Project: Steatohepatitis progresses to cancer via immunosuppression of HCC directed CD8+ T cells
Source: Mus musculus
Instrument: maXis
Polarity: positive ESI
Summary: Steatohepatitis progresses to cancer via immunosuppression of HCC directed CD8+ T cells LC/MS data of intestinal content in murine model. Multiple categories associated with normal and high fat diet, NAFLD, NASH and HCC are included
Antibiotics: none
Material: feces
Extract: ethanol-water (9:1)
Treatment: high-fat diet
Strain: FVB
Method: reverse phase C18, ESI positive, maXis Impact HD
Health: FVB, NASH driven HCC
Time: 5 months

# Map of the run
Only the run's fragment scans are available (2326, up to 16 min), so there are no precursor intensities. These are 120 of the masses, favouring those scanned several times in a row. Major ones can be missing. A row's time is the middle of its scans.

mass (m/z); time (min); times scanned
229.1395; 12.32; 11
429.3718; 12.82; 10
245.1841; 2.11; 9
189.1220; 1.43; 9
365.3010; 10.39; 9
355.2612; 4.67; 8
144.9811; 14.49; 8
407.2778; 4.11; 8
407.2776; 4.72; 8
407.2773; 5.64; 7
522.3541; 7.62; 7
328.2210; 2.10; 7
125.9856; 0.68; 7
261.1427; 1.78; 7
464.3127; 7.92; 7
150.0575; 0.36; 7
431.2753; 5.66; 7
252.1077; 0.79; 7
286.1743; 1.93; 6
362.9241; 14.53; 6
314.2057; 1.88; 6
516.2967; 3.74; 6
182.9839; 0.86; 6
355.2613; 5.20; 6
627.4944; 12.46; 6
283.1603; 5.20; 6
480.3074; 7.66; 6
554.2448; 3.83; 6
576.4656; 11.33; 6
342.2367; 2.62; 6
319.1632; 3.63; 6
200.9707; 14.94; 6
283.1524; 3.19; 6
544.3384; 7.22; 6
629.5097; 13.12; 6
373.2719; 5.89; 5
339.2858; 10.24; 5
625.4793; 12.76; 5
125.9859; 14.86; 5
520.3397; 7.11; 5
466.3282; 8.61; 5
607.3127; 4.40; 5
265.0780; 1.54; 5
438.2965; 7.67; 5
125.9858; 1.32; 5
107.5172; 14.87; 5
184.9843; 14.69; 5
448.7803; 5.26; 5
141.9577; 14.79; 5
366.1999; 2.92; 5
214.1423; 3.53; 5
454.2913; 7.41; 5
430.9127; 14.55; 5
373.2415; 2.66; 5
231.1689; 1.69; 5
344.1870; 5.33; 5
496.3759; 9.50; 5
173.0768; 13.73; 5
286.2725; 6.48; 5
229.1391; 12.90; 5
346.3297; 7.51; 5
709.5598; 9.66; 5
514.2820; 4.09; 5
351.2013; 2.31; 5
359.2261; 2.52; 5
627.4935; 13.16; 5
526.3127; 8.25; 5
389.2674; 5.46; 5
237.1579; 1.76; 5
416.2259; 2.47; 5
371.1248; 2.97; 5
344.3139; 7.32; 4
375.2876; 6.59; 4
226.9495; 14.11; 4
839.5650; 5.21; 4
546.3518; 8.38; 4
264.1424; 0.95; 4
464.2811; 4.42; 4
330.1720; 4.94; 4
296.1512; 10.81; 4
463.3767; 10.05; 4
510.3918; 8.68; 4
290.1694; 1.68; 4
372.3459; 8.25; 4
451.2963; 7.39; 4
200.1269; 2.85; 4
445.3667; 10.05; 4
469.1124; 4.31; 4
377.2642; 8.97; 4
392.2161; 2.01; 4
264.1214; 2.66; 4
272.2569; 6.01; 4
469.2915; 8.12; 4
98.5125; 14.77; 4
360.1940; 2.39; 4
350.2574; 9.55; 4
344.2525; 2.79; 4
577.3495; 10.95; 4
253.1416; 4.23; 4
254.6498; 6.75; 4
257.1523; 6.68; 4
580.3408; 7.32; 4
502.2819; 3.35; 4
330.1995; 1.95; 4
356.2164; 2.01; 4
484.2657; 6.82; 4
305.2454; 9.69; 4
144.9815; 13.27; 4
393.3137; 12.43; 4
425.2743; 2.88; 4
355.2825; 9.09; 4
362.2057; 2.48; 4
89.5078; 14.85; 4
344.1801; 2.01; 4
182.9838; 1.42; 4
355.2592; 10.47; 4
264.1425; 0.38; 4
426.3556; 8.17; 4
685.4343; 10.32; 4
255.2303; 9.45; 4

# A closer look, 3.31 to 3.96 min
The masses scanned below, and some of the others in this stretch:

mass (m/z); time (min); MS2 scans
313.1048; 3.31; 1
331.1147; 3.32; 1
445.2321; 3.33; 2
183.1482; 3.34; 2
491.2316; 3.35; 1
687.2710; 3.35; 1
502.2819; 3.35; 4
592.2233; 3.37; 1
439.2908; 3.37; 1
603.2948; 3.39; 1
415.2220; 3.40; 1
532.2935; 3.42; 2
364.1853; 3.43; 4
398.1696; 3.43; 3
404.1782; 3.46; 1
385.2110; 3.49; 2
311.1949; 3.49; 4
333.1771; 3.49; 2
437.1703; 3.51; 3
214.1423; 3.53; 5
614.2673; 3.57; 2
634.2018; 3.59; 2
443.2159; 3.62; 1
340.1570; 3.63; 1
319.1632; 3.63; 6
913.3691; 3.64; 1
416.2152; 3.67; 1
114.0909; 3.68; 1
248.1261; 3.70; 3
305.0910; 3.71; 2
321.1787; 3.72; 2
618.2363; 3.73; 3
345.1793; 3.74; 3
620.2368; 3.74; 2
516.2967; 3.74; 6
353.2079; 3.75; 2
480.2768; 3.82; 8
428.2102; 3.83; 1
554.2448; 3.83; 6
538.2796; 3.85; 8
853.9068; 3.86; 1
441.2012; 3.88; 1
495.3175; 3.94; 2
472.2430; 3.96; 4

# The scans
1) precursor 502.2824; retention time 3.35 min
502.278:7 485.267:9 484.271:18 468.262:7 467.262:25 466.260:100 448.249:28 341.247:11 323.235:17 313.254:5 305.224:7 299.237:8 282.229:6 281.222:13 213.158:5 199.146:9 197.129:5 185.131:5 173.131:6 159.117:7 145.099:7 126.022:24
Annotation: C25H44NO7S+; most likely C25H43NO7S as [M+H]+. No structure assigned. Class: Steroids and steroid derivatives.
Peak formulas, by exact mass: 484.271 C25H42NO6S+ (H2O lost) | 466.260 C25H40NO5S+ (2 H2O lost) | 448.249 C25H38NO4S+ (3 H2O lost) | 323.235 C23H31O+ | 305.224 C23H29+ | 199.146 C15H19+ | 197.129 C15H17+ | 185.131 C14H17+ | 173.131 C13H17+ | 159.117 C12H15+ | 145.099 C11H13+ | 126.022 C2H8NO3S+
Candidates for C25H43NO7S [M+H]+, with the chance of each: 0.14 CC(CC(=O)NCCS(=O)(=O)O)C1CCC2C3C(O)C(O)C4CC(O)CCC4(C)C3CCC12C (in silico) | 0.06 CC(CC(=O)NCCS(=O)(=O)O)C1CCC2C3C(O)CC4CC(O)CCC4(C)C3CC(O)C12C | 0.80 none of these

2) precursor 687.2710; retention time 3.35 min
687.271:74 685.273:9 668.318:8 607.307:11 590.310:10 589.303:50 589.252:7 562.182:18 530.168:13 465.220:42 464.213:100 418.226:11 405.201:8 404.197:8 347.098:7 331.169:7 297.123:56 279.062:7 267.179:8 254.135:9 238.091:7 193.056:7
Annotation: Not annotated.

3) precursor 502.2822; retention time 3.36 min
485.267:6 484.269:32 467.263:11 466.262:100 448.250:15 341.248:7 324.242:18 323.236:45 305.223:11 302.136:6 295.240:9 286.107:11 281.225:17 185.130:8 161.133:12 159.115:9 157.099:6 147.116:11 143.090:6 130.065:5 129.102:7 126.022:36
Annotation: C25H44NO7S+; most likely C25H43NO7S as [M+H]+. No structure assigned. Class: Steroids and steroid derivatives.
Peak formulas, by exact mass: 484.269 C25H42NO6S+ (H2O lost) | 466.262 C25H40NO5S+ (2 H2O lost) | 448.250 C25H38NO4S+ (3 H2O lost) | 305.223 C23H29+ | 295.240 C22H31+ | 281.225 C18H33S+ | 185.130 C14H17+ | 161.133 C12H17+ | 159.115 C12H15+ | 157.099 C12H13+ | 147.116 C11H15+ | 130.065 C9H8N+ | 126.022 C2H8NO3S+
Candidates for C25H43NO7S [M+H]+, with the chance of each: 0.14 CC(CC(=O)NCCS(=O)(=O)O)C1CCC2C3C(O)C(O)C4CC(O)CCC4(C)C3CCC12C (in silico) | 0.06 CC(CC(=O)NCCS(=O)(=O)O)C1CCC2C3C(O)CC4CC(O)CCC4(C)C3CC(O)C12C | 0.80 none of these

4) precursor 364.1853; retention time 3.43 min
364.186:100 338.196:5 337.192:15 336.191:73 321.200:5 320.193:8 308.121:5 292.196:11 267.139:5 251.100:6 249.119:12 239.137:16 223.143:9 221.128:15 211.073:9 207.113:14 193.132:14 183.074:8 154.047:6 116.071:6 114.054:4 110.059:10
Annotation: The ion is C18H26N3O5+.
Peak formulas, by exact mass: 364.186 C18H26N3O5+ (precursor) | 336.191 C17H26N3O4+ (CO lost) | 320.193 C17H26N3O3+ (CO2 lost) | 308.121 C14H18N3O5+ (C4H8 lost) | 251.100 C12H15N2O4+ | 249.119 C13H17N2O3+ | 239.137 C12H19N2O3+ | 223.143 C12H19N2O2+ | 221.128 C12H17N2O2+ | 207.113 C11H15N2O2+ | 193.132 C11H17N2O+ | 183.074 C8H11N2O3+ | 154.047 C7H8NO3+ | 116.071 C5H10NO2+ | 114.054 C5H8NO2+ | 110.059 C6H8NO+

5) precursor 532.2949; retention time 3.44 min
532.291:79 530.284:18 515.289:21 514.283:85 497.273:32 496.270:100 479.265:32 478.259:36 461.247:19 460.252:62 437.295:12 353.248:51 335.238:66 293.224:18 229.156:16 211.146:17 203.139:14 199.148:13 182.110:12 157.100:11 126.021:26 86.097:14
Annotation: C26H46NO8S+; most likely C26H45NO8S as [M+H]+. No structure assigned. Class: Steroids and steroid derivatives.
Peak formulas, by exact mass: 532.291 C26H46NO8S+ (precursor) | 514.283 C26H44NO7S+ (H2O lost) | 496.270 C26H42NO6S+ (2 H2O lost) | 479.265 C23H43O8S+ (C3H3N lost) | 478.259 C26H40NO5S+ (3 H2O lost) | 460.252 C26H38NO4S+ | 229.156 C16H21O+ | 211.146 C16H19+ | 199.148 C15H19+ | 157.100 C12H13+ | 126.021 C2H8NO3S+ | 86.097 C5H12N+

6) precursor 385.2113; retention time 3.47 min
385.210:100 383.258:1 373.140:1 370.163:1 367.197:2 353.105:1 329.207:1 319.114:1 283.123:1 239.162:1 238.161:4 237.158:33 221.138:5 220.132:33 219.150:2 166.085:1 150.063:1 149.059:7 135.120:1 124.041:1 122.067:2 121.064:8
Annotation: The ion is C22H29N2O4+.
Peak formulas, by exact mass: 385.210 C22H29N2O4+ (precursor) | 367.197 C22H27N2O3+ (H2O lost) | 237.158 C13H21N2O2+ | 220.132 C13H18NO2+ | 219.150 C13H19N2O+ | 149.059 C9H9O2+ | 121.064 C8H9O+

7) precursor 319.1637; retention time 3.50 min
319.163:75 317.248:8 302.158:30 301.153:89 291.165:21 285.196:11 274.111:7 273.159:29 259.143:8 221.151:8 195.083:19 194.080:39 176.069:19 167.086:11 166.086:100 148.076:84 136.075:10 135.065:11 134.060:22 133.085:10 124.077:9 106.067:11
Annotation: C17H23N2O4+; most likely C17H22N2O4 as [M+H]+. No structure assigned.
Peak formulas, by exact mass: 319.163 C17H23N2O4+ (precursor) | 301.153 C17H21N2O3+ (H2O lost) | 273.159 C16H21N2O2+ (CH2O2 lost) | 259.143 C15H19N2O2+ (C2H4O2 lost) | 221.151 C14H21O2+ (C3H2N2O2 lost) | 194.080 C10H12NO3+ | 176.069 C10H10NO2+ | 167.086 C13H11+ | 166.086 C9H12NO2+ | 148.076 C9H10NO+ | 136.075 C8H10NO+ | 134.060 C8H8NO+ | 124.077 C7H10NO+

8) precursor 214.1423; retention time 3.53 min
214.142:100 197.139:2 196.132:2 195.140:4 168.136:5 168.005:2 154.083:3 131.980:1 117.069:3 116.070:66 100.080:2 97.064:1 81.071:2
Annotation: C11H20NO3+; most likely C11H19NO3 as [M+H]+. No structure assigned. Class: Carboxylic acids and derivatives.
Peak formulas, by exact mass: 214.142 C11H20NO3+ (precursor) | 168.136 C10H18NO+ (CH2O2 lost) | 117.069 C9H9+ | 116.070 C5H10NO2+ (C6H10O lost)

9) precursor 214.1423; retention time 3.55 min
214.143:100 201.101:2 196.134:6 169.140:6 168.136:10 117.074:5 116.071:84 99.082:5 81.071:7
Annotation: C11H20NO3+; most likely C11H19NO3 as [M+H]+. No structure assigned. Class: Carboxylic acids and derivatives.
Peak formulas, by exact mass: 214.143 C11H20NO3+ (precursor) | 196.134 C11H18NO2+ (H2O lost) | 168.136 C10H18NO+ (CH2O2 lost) | 116.071 C5H10NO2+ (C6H10O lost) | 81.071 C6H9+
Candidates for C11H19NO3 [M+H]+, with the chance of each: 0.10 1-(4-methylpentanoyl)pyrrolidine-2-carboxylic acid, CC(C)CCC(=O)N1CCCC1C(=O)O (in silico) | 0.04 1-hexanoylpyrrolidine-2-carboxylic acid, CCCCCC(=O)N1CCCC1C(=O)O | 0.86 none of these

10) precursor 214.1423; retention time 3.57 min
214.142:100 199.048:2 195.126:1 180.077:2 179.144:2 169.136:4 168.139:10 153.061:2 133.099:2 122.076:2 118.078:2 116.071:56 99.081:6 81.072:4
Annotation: C11H20NO3+; most likely C11H19NO3 as [M+H]+. No structure assigned. Class: Carboxylic acids and derivatives.
Peak formulas, by exact mass: 214.142 C11H20NO3+ (precursor) | 116.071 C5H10NO2+ (C6H10O lost) | 99.081 C6H11O+
Candidates for C11H19NO3 [M+H]+, with the chance of each: 0.10 1-(4-methylpentanoyl)pyrrolidine-2-carboxylic acid, CC(C)CCC(=O)N1CCCC1C(=O)O (in silico) | 0.04 1-hexanoylpyrrolidine-2-carboxylic acid, CCCCCC(=O)N1CCCC1C(=O)O | 0.86 none of these

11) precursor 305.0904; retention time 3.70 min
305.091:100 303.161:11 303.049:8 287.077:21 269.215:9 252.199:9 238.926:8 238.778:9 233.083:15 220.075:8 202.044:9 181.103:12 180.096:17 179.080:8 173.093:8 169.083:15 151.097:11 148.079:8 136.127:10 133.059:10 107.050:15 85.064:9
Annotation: Losses from the precursor: H2O to 287.077. Ranked ion formulas (unconfirmed): C10H17N4O5S+ 0.13.

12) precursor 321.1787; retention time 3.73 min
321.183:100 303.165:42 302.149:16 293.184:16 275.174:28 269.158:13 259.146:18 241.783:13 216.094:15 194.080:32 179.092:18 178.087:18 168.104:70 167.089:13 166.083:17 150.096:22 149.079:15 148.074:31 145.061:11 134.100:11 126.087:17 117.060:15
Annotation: The ion is C17H25N2O4+. This scan alone may not settle the call.

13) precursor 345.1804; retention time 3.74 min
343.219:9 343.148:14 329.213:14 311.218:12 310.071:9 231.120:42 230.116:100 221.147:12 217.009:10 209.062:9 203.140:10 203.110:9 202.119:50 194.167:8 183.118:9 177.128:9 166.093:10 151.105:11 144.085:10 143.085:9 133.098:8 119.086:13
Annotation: Tentative composition C19H25N2O4+.
Peak formulas, by exact mass: 230.116 C14H16NO2+ | 183.118 C14H15+ | 177.128 C12H17O+ | 151.105 C5H15N2O3+ | 143.085 C11H11+ | 133.098 C5H13N2O2+ | 119.086 C9H11+

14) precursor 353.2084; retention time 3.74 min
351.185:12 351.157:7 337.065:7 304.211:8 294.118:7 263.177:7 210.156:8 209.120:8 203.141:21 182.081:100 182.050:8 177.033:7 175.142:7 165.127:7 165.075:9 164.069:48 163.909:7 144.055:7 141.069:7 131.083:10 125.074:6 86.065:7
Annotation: Tentative composition C18H29N2O5+. This scan alone may not settle the call.
Peak formulas, by exact mass: 263.177 C15H23N2O2+ (C3H6O3 lost) | 203.141 C14H19O+ | 182.081 C9H12NO3+ | 175.142 C8H19N2O2+ | 165.127 C11H17O+ | 164.069 C9H10NO2+ | 141.069 C11H9+ | 131.083 C10H11+

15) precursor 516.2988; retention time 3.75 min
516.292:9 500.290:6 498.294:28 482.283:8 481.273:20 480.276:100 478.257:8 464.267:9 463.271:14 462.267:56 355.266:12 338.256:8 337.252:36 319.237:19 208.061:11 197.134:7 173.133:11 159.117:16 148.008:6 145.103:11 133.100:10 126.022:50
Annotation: [M+H]+ of C26H45NO7S; best candidate, uncertain: taurohyocholic acid, CC(CCC(=O)NCCS(=O)(=O)O)C1CCC2C3C(O)C(O)C4CC(O)CCC4(C)C3CCC12C. Class: Steroids and steroid derivatives.
Peak formulas, by exact mass: 516.292 C26H46NO7S+ (precursor) | 480.276 C26H42NO5S+ (2 H2O lost) | 464.267 C22H42NO7S+ (C4H4 lost) | 462.267 C26H40NO4S+ (3 H2O lost) | 355.266 C21H39O2S+ | 319.237 C24H31+ | 197.134 C12H21S+ | 173.133 C13H17+ | 159.117 C12H15+ | 145.103 C8H17S+ | 133.100 C10H13+ | 126.022 C2H8NO3S+
Candidates for C26H45NO7S [M+H]+, with the chance of each: 0.54 taurohyocholic acid, CC(CCC(=O)NCCS(=O)(=O)O)C1CCC2C3C(O)C(O)C4CC(O)CCC4(C)C3CCC12C | 0.07 CC(CCC(=O)NCCS(=O)(=O)O)C1CCC2C3CC(O)C4CC(O)CCC4(C)C3CC(O)C12C | 0.05 CC(CCC(=O)NCCS(=O)(=O)O)C1CCC2C3(O)CCC4CC(O)CCC4(C)C3CC(O)C12C | 0.34 none of these

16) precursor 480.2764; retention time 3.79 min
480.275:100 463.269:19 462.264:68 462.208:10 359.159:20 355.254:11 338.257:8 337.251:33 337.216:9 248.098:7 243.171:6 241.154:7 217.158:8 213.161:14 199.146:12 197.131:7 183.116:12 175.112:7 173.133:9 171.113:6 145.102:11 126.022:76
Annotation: Elutes with scan 15, and together they fit one molecule, C26H45NO7S, as [M+H]+ there and [M+H-2H2O]+ here. So this ion is probably C26H42NO5S+.
Peak formulas, by exact mass: 480.275 C26H42NO5S+ (precursor) | 462.264 C26H40NO4S+ (H2O lost) | 243.171 C17H23O+ | 217.158 C15H21O+ | 213.161 C16H21+ | 199.146 C15H19+ | 197.131 C15H17+ | 183.116 C14H15+ | 175.112 C12H15O+ | 173.133 C13H17+ | 145.102 C8H17S+ | 126.022 C2H8NO3S+

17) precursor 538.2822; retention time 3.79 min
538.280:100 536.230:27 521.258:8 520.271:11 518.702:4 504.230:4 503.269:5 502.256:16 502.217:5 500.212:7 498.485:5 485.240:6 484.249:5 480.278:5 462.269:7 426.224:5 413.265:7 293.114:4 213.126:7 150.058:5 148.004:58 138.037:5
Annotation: The ion is C26H45NNaO7S+. Class: Steroids and steroid derivatives.
Peak formulas, by exact mass: 538.280 C26H45NNaO7S+ (precursor) | 520.271 C26H43NNaO6S+ (H2O lost) | 462.269 C26H40NO4S+ | 150.058 C5H12NO2S+ | 138.037 C7H8NS+

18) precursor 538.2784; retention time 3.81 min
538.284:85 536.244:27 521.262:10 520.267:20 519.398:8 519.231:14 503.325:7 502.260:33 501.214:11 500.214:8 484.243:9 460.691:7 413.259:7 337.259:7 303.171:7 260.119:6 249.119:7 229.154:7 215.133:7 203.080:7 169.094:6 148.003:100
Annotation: C26H45NNaO7S+; most likely C26H45NO7S as [M+Na]+. No structure assigned. Class: Steroids and steroid derivatives.
Peak formulas, by exact mass: 538.284 C26H45NNaO7S+ (precursor) | 520.267 C26H43NNaO6S+ (H2O lost) | 303.171 C17H28NaOS+ | 229.154 C14H22NaO+

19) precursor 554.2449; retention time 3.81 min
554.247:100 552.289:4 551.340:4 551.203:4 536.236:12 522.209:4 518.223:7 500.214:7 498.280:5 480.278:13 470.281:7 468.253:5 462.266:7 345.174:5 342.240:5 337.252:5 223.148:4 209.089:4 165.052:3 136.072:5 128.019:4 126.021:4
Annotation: Losses from the precursor: H2O to 536.236, 2 H2O to 518.223, 3 H2O to 500.214.

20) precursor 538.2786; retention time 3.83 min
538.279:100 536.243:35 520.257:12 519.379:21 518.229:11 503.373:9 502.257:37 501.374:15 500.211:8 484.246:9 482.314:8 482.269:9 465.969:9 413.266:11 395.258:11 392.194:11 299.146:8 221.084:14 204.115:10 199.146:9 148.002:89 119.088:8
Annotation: Tentative composition C26H45NNaO7S+. Class: Steroids and steroid derivatives.
Peak formulas, by exact mass: 538.279 C26H45NNaO7S+ (precursor) | 221.084 C9H17O4S+ | 119.088 C6H15S+

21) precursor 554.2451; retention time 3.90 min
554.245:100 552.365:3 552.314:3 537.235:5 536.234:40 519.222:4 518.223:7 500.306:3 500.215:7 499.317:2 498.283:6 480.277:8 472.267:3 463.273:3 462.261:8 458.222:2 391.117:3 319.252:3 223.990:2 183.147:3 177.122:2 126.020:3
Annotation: Losses from the precursor: H2O to 536.234, 2 H2O to 518.223, 3 H2O to 500.215.

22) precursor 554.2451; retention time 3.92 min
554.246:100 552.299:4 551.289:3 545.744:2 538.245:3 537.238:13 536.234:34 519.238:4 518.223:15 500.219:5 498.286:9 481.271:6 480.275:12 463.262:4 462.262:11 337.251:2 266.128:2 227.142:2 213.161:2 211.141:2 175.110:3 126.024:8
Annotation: Losses from the precursor: H2O to 536.234, 2 H2O to 518.223.

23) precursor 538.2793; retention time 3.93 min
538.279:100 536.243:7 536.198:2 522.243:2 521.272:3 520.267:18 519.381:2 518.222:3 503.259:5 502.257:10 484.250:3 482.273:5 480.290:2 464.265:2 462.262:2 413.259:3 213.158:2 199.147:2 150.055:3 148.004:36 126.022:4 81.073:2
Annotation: C26H45NNaO7S+; most likely C26H45NO7S as [M+Na]+. No structure assigned. Class: Steroids and steroid derivatives.
Peak formulas, by exact mass: 538.279 C26H45NNaO7S+ (precursor) | 522.243 C25H41NNaO7S+ (CH4 lost) | 520.267 C26H43NNaO6S+ (H2O lost) | 199.147 C15H19+ | 150.055 C8H8NO2+ | 126.022 C2H8NO3S+

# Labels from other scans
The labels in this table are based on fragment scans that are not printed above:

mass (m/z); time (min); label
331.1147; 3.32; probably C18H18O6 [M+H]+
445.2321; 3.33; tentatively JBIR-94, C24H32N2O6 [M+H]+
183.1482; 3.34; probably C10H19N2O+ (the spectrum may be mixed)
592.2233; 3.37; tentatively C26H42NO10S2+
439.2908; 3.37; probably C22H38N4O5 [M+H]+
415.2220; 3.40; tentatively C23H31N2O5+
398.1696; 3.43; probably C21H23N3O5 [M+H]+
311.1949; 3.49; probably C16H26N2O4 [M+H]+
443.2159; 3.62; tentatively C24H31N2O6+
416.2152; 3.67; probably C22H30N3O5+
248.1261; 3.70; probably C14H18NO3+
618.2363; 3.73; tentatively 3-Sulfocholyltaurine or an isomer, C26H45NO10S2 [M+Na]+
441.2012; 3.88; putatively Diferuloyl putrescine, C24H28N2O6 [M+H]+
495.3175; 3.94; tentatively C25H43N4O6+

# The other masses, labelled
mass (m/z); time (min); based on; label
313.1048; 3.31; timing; probably [M+H-H2O]+ of the molecule that gives 331.1147 (C18H18O6)
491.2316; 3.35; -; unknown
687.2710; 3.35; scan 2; unknown
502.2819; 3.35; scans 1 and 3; probably C25H43NO7S [M+H]+
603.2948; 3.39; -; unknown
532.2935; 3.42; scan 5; probably C26H45NO8S [M+H]+
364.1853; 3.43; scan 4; C18H26N3O5+
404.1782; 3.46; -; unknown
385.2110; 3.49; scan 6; C22H29N2O4+
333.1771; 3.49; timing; probably [M+Na]+ of the molecule that gives 311.1949 (C16H26N2O4)
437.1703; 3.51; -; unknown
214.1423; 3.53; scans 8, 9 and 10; probably C11H19NO3 [M+H]+
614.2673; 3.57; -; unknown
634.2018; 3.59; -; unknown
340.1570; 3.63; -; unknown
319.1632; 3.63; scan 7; probably C17H22N2O4 [M+H]+
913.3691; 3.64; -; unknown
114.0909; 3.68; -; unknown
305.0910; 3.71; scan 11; unknown
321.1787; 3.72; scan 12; probably C17H25N2O4+
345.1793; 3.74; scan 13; tentatively C19H25N2O4+
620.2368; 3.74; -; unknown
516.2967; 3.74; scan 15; tentatively taurohyocholic acid, C26H45NO7S [M+H]+
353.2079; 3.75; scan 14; tentatively C18H29N2O5+
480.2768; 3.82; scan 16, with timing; probably [M+H-2H2O]+ of the molecule that gives 516.2967 (tentatively taurohyocholic acid)
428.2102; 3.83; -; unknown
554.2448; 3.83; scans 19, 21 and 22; unknown
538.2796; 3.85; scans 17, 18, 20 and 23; probably C26H45NO7S [M+Na]+
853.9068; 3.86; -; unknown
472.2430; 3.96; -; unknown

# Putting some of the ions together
- At 3.32 min, 2 masses probably come from one molecule, C18H18O6: 331.1147 [M+H]+ and 313.1048 [M+H-H2O]+.
- At 3.49 min, 2 masses probably come from one molecule, C16H26N2O4: 311.1949 [M+H]+ and 333.1771 [M+Na]+.
- At 3.74 min, 2 masses probably come from one molecule, tentatively taurohyocholic acid (C26H45NO7S): 516.2967 [M+H]+ and 480.2768 [M+H-2H2O]+.